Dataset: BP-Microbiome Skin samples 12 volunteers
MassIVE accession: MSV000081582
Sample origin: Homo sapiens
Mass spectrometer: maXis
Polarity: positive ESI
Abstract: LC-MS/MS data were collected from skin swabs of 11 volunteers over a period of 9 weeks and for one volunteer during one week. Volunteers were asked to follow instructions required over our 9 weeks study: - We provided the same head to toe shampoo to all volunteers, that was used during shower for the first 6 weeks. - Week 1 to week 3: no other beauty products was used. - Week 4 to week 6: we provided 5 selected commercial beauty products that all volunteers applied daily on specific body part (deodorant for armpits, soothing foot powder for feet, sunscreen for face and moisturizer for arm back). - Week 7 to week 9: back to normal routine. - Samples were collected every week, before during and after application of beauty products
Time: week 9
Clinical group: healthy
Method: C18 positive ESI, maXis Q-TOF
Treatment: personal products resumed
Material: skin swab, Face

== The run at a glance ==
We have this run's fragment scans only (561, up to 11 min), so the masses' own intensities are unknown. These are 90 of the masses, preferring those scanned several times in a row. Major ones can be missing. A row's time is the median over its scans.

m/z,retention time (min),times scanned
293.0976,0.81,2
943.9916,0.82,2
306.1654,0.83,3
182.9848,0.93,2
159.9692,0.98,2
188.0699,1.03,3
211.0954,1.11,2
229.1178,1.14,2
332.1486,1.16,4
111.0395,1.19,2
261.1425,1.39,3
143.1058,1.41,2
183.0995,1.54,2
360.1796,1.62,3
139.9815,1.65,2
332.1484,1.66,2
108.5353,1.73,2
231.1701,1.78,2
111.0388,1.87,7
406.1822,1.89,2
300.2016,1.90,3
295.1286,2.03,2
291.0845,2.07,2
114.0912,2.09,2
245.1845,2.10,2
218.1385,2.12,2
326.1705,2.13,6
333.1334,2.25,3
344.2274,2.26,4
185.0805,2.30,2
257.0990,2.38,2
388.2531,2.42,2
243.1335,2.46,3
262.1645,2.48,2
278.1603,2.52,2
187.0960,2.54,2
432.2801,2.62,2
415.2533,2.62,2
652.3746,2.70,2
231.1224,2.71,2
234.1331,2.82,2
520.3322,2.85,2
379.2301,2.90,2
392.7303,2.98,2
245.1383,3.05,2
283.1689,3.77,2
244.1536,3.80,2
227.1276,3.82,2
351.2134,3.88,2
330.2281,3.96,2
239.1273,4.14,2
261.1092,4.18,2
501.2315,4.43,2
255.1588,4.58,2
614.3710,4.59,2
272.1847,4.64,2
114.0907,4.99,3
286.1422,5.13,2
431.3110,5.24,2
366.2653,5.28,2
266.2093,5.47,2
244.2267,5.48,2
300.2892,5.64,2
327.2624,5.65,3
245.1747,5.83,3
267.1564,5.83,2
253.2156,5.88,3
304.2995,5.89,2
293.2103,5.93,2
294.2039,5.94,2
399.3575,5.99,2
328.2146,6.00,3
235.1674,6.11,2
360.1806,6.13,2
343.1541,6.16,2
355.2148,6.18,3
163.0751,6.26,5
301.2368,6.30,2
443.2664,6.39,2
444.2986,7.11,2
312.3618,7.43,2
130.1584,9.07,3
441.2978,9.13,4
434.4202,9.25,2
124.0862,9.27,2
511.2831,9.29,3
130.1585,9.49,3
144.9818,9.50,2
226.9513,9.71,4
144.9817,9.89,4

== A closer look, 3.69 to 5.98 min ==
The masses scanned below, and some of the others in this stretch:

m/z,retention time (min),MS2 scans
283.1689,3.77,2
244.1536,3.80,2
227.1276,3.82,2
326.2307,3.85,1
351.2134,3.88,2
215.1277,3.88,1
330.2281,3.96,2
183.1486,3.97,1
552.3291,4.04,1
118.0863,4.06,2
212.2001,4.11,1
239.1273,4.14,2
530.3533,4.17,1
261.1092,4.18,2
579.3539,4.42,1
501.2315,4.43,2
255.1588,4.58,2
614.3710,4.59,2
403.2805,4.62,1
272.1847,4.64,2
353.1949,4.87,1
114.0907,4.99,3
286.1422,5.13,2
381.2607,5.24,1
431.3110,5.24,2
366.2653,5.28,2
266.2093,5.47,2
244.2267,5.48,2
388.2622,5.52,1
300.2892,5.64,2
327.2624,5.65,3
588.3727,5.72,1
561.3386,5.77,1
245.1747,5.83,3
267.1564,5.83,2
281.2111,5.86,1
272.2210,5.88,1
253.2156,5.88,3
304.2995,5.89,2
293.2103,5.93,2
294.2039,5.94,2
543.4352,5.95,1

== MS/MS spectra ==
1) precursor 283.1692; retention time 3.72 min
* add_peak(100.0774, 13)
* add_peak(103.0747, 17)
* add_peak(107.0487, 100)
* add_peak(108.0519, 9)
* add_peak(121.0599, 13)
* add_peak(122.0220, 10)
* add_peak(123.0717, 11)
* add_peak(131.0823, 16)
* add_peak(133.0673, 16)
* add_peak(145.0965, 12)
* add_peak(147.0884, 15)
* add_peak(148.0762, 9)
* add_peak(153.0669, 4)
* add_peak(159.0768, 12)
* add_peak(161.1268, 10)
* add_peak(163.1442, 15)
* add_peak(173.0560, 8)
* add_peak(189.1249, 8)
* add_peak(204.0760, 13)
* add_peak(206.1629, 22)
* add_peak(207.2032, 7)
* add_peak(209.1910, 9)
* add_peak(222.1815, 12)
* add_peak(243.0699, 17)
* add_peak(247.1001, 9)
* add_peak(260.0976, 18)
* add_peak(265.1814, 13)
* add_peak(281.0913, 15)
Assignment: Best ion formula, uncertain: C19H23O2+. Much of the strong signal is not assigned to this ion.

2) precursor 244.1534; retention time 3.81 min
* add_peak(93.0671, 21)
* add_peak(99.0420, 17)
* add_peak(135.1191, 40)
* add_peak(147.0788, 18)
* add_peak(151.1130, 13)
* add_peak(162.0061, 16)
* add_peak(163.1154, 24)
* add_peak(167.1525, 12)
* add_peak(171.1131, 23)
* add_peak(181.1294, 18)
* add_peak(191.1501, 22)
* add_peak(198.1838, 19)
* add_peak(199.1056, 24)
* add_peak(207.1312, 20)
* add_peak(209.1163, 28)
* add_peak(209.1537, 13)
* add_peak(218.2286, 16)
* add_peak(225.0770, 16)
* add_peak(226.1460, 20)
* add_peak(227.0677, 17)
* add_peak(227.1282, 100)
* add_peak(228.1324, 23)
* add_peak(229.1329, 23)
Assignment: Best ion formula, uncertain: C12H22NO4+. Much of the strong signal is not assigned to this ion.

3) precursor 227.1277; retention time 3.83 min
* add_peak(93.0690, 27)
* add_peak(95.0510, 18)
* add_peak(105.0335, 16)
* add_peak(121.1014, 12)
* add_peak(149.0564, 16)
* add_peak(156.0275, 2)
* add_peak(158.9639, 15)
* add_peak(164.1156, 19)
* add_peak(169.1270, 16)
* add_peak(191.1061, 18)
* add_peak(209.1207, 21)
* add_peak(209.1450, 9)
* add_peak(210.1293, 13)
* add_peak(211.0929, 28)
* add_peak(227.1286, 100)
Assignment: The ion is C12H19O4+. A better scan would help confirm this.

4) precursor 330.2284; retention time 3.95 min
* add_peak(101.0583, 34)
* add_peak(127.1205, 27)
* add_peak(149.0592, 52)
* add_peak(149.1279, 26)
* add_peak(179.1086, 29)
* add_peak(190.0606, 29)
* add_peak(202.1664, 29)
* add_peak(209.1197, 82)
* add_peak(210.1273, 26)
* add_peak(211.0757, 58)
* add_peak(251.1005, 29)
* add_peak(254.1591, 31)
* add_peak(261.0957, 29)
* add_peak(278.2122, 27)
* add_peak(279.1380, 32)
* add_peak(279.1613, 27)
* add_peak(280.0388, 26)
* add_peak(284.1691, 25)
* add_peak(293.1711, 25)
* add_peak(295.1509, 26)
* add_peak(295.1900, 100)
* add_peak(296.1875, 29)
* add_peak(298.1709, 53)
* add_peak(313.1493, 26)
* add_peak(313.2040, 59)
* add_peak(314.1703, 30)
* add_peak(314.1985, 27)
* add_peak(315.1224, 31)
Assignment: Best ion formula, uncertain: C17H32NO5+. Much of the strong signal is not assigned to this ion.

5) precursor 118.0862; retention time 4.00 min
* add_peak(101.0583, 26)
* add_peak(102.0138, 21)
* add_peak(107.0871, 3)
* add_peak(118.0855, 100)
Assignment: The ion is C5H12NO2+. Confidence 0.97.
Annotated peaks: 101.0583: C5H9O2+ loss of NH3 | 118.0855: C5H12NO2+ (precursor)

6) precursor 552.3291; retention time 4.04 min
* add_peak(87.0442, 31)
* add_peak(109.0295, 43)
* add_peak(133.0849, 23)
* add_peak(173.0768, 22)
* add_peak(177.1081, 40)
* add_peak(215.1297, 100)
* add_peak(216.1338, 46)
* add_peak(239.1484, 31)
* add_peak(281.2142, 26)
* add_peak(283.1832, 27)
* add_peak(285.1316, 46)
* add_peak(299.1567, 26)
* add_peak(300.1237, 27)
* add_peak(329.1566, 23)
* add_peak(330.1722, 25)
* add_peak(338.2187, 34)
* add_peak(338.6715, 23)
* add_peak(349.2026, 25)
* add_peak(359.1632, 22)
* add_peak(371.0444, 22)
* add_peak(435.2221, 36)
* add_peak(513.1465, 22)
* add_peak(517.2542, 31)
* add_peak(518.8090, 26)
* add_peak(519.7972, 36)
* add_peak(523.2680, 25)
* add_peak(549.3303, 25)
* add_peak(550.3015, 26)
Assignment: Fragments with one fitting formula: 87.0442 C4H7O2+.

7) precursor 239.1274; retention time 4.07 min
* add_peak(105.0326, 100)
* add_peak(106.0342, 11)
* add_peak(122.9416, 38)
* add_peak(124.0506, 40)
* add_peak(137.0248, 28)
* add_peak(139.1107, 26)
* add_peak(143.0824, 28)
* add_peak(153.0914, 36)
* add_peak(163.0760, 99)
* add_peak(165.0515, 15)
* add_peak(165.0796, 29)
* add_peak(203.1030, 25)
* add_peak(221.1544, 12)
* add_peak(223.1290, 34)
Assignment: C13H19O4+; most likely C13H18O4 as [M+H]+. No structure assigned. Confidence 0.93. Likely class: Benzene and substituted derivatives. A better scan would help confirm this.
Possible structures for C13H18O4 [M+H]+ (probability): 1-(2-hydroxypropoxy)propan-2-yl benzoate, CC(O)COCC(C)OC(=O)c1ccccc1 0.17 | 1-(1-hydroxypropan-2-yloxy)propan-2-yl benzoate, CC(CO)OCC(C)OC(=O)c1ccccc1 0.08 | 2-(2-hydroxypropoxy)propyl benzoate, CC(O)COC(C)COC(=O)c1ccccc1 0.08 | 3-(3-hydroxypropoxy)propyl benzoate, O=C(OCCCOCCCO)c1ccccc1 0.05 | 2-(1-hydroxypropan-2-yloxy)propyl benzoate, CC(CO)OC(C)COC(=O)c1ccccc1 0.04 | not listed 0.58
Annotated peaks: 105.0326: C7H5O+ | 139.1107: C9H15O+ | 153.0914: C9H13O2+ loss of C4H6O2 | 163.0760: C10H11O2+ loss of C3H8O2

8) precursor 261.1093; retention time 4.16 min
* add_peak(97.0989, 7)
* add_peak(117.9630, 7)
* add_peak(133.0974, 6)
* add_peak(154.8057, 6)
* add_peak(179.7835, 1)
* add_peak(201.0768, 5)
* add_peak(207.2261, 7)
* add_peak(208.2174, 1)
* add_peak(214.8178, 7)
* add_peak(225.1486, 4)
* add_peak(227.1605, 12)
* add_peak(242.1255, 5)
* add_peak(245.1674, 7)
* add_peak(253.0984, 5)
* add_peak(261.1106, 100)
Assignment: Elutes with scan 7, and the two masses fit one molecule, C13H18O4, as [M+H]+ there and [M+Na]+ here. The ion is then C13H18NaO4+.

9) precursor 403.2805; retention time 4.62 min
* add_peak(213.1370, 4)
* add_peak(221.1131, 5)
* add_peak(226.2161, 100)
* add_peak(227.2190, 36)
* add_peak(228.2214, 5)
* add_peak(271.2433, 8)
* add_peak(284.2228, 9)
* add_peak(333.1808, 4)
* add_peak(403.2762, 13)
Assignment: [M+H]+ of C20H38N2O6; a weak lead is CCCCCCCCCCCC(=O)NCCN(CCOCC(=O)O)CC(=O)O or something close to it. Confidence 0.69.
Annotated peaks: 213.1370: C14H17N2+ | 221.1131: C8H17N2O5+ | 226.2161: C14H28NO+ | 284.2228: C16H30NO3+ | 403.2762: C20H39N2O6+ (precursor)

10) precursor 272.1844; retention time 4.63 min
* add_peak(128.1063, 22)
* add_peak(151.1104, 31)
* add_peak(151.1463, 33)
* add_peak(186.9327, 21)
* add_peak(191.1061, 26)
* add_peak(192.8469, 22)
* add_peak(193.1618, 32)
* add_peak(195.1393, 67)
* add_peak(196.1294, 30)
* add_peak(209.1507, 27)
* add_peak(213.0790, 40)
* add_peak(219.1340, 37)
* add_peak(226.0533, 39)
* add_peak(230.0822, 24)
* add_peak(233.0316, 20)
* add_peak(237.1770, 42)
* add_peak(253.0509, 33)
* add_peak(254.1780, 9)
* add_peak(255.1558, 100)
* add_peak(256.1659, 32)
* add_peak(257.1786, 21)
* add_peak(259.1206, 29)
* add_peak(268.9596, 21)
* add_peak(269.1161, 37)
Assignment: Best ion formula, uncertain: C14H26NO4+. A better scan would help confirm this. Much of the strong signal is not assigned to this ion.

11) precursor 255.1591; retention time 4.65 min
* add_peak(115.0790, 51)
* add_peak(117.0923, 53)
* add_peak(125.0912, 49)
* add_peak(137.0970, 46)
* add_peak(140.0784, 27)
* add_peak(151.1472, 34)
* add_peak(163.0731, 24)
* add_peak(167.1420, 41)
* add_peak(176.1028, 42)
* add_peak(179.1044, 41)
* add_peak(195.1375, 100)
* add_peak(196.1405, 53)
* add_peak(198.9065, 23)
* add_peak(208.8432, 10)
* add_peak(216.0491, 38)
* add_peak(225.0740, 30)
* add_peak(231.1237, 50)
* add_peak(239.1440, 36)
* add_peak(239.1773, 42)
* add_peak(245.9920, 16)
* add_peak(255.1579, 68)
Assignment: Best ion formula, uncertain: C14H23O4+. A better scan would help confirm this.

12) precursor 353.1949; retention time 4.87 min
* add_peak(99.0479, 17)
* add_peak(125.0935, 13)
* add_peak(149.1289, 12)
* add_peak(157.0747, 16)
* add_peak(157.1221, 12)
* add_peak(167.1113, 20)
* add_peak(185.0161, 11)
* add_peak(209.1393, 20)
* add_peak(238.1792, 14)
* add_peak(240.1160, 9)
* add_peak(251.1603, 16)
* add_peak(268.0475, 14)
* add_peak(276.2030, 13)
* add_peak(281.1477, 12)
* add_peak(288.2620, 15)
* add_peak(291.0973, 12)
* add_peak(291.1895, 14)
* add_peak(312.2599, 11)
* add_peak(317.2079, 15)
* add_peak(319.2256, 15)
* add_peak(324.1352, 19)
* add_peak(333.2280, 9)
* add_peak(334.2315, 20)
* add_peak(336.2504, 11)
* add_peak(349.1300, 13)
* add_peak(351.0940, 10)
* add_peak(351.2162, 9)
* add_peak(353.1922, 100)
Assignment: Best ion formula, uncertain: C19H29O6+. This spectrum alone may not be enough to confirm it. Much of the strong signal is not assigned to this ion.

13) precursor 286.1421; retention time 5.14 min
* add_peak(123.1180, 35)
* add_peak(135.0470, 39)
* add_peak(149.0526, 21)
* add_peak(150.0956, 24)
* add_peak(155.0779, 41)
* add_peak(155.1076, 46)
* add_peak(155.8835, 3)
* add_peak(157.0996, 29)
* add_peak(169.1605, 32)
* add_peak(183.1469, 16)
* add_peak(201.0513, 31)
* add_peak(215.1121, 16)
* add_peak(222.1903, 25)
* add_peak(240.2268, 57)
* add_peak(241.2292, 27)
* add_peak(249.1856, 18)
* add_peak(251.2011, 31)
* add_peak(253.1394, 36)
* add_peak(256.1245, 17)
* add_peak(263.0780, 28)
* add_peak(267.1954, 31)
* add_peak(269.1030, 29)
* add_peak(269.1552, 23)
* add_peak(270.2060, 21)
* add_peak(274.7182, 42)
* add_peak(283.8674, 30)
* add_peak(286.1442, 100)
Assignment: Best ion formula, uncertain: C17H20NO3+. A better scan would help confirm this. Much of the strong signal is not assigned to this ion.

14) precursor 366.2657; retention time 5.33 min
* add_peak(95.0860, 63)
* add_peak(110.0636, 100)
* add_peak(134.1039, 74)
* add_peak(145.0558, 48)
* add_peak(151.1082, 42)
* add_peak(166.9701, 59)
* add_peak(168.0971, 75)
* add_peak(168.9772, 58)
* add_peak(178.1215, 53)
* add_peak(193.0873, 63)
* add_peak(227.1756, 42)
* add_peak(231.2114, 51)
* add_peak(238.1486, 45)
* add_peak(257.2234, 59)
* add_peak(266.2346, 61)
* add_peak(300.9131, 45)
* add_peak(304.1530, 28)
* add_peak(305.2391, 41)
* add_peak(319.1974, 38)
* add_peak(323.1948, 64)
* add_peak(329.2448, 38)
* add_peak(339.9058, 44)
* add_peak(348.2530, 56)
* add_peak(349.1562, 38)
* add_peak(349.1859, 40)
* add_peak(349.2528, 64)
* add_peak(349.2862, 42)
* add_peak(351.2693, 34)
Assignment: Mass differences fit H2O to 348.2530. Fragments with one fitting formula: 95.0860 C7H11+.

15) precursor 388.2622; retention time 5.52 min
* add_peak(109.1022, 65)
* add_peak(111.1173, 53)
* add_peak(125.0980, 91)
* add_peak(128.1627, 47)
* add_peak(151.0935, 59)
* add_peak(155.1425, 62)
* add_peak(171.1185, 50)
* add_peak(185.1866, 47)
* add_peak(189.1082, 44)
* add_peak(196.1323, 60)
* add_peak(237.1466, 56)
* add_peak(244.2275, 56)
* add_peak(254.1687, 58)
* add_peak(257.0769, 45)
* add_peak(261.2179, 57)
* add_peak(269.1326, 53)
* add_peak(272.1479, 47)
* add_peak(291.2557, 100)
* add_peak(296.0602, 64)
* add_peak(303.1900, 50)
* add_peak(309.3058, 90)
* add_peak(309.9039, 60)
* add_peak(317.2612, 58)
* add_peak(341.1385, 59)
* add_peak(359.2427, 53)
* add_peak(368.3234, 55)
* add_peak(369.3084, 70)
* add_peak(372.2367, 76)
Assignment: Fragments with one fitting formula: 111.1173 C8H15+, 109.1022 C8H13+.

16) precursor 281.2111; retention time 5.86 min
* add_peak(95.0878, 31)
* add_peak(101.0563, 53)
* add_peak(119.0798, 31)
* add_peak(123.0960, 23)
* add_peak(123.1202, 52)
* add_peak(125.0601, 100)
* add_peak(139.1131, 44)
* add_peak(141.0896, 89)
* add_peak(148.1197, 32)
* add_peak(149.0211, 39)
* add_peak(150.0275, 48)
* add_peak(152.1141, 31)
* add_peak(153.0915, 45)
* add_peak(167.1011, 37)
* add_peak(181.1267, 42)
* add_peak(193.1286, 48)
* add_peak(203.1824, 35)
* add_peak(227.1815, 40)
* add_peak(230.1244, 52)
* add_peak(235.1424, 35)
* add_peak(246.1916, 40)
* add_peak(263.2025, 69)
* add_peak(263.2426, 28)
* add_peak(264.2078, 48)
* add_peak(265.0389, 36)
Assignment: Best ion formula, uncertain: C17H29O3+. Much of the strong signal is not assigned to this ion.

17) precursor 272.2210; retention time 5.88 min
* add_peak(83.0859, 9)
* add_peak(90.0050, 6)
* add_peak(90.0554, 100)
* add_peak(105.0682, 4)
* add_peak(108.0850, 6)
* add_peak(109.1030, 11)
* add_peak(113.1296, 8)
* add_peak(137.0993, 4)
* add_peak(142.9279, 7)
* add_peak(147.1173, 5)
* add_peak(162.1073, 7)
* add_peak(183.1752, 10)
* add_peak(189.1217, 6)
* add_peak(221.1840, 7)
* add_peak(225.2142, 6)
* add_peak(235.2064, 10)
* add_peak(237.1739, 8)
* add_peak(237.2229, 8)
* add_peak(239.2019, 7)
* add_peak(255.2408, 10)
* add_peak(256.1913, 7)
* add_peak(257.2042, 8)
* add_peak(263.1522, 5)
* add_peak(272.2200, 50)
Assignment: C15H30NO3+; most likely C15H29NO3 as [M+H]+. No structure assigned. Confidence 0.94. Likely class: Carboxylic acids and derivatives.
Annotated peaks: 83.0859: C6H11+ | 90.0554: C3H8NO2+ | 147.1173: C11H15+ | 183.1752: C12H23O+ loss of C3H7NO2 | 256.1913: C14H26NO3+ loss of CH4 | 272.2200: C15H30NO3+ (precursor)

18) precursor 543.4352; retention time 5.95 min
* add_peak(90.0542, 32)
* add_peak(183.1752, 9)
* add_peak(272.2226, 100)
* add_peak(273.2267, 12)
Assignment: Elutes with scan 17, and the two masses fit one molecule, C15H29NO3, as [M+H]+ there and [2M+H]+ here. That would make the ion C30H59N2O6+.
Annotated peaks: 90.0542: C3H8NO2+ | 183.1752: C12H23O+ | 272.2226: C15H30NO3+

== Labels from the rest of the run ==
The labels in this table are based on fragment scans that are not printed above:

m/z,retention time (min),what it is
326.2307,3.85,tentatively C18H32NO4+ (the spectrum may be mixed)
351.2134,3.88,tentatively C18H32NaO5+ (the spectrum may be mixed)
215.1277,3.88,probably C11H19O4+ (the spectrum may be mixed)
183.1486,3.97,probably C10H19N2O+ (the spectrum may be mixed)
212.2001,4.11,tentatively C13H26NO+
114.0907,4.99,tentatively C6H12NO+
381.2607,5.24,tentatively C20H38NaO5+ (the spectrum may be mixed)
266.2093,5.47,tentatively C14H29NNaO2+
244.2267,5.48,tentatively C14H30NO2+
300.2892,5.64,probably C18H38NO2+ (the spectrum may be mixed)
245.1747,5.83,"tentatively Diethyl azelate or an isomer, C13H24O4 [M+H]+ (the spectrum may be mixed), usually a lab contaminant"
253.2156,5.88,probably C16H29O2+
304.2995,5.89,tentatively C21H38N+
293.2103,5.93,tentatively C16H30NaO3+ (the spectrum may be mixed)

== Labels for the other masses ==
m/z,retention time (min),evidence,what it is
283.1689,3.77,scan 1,tentatively C19H23O2+ (the spectrum may be mixed)
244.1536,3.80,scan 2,tentatively C12H22NO4+ (the spectrum may be mixed)
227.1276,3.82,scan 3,probably C12H19O4+
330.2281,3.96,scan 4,tentatively C17H32NO5+ (the spectrum may be mixed)
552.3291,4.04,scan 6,unlabelled
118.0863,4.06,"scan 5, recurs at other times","C5H12NO2+ (perhaps background, or a peak's tail)"
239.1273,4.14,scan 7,probably C13H18O4 [M+H]+
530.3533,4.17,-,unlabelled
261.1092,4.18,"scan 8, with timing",probably [M+Na]+ of the molecule that gives 239.1273 (C13H18O4)
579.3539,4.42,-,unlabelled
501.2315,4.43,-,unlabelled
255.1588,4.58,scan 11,tentatively C14H23O4+
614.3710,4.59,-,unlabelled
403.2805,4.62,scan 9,"tentatively CCCCCCCCCCCC(=O)NCCN(CCOCC(=O)O)CC(=O)O or an isomer, C20H38N2O6 [M+H]+, usually a lab contaminant"
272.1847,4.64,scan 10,tentatively C14H26NO4+ (the spectrum may be mixed)
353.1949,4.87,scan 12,tentatively C19H29O6+ (the spectrum may be mixed)
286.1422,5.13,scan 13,tentatively C17H20NO3+ (the spectrum may be mixed)
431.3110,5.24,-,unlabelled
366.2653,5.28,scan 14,unlabelled
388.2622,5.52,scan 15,unlabelled
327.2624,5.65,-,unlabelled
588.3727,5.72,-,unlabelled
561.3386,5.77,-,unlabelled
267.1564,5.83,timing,"probably [M+Na]+ of the molecule that gives 245.1747 (tentatively Diethyl azelate or an isomer), usually a lab contaminant"
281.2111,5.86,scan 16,tentatively C17H29O3+ (the spectrum may be mixed)
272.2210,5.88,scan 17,probably C15H29NO3 [M+H]+
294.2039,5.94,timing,probably [M+Na]+ of the molecule that gives 272.2210 (C15H29NO3)
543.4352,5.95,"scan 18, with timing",probably [2M+H]+ of the molecule that gives 272.2210 (C15H29NO3)

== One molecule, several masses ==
- At 4.14 min, 2 masses probably come from one molecule, C13H18O4: 239.1273 [M+H]+ and 261.1092 [M+Na]+.
- At 5.83 min, 2 masses probably come from one molecule, tentatively Diethyl azelate or an isomer (C13H24O4), usually a lab contaminant: 245.1747 [M+H]+ and 267.1564 [M+Na]+.
- At 5.88 min, 3 masses probably come from one molecule, C15H29NO3: 272.2210 [M+H]+, 294.2039 [M+Na]+ and 543.4352 [2M+H]+.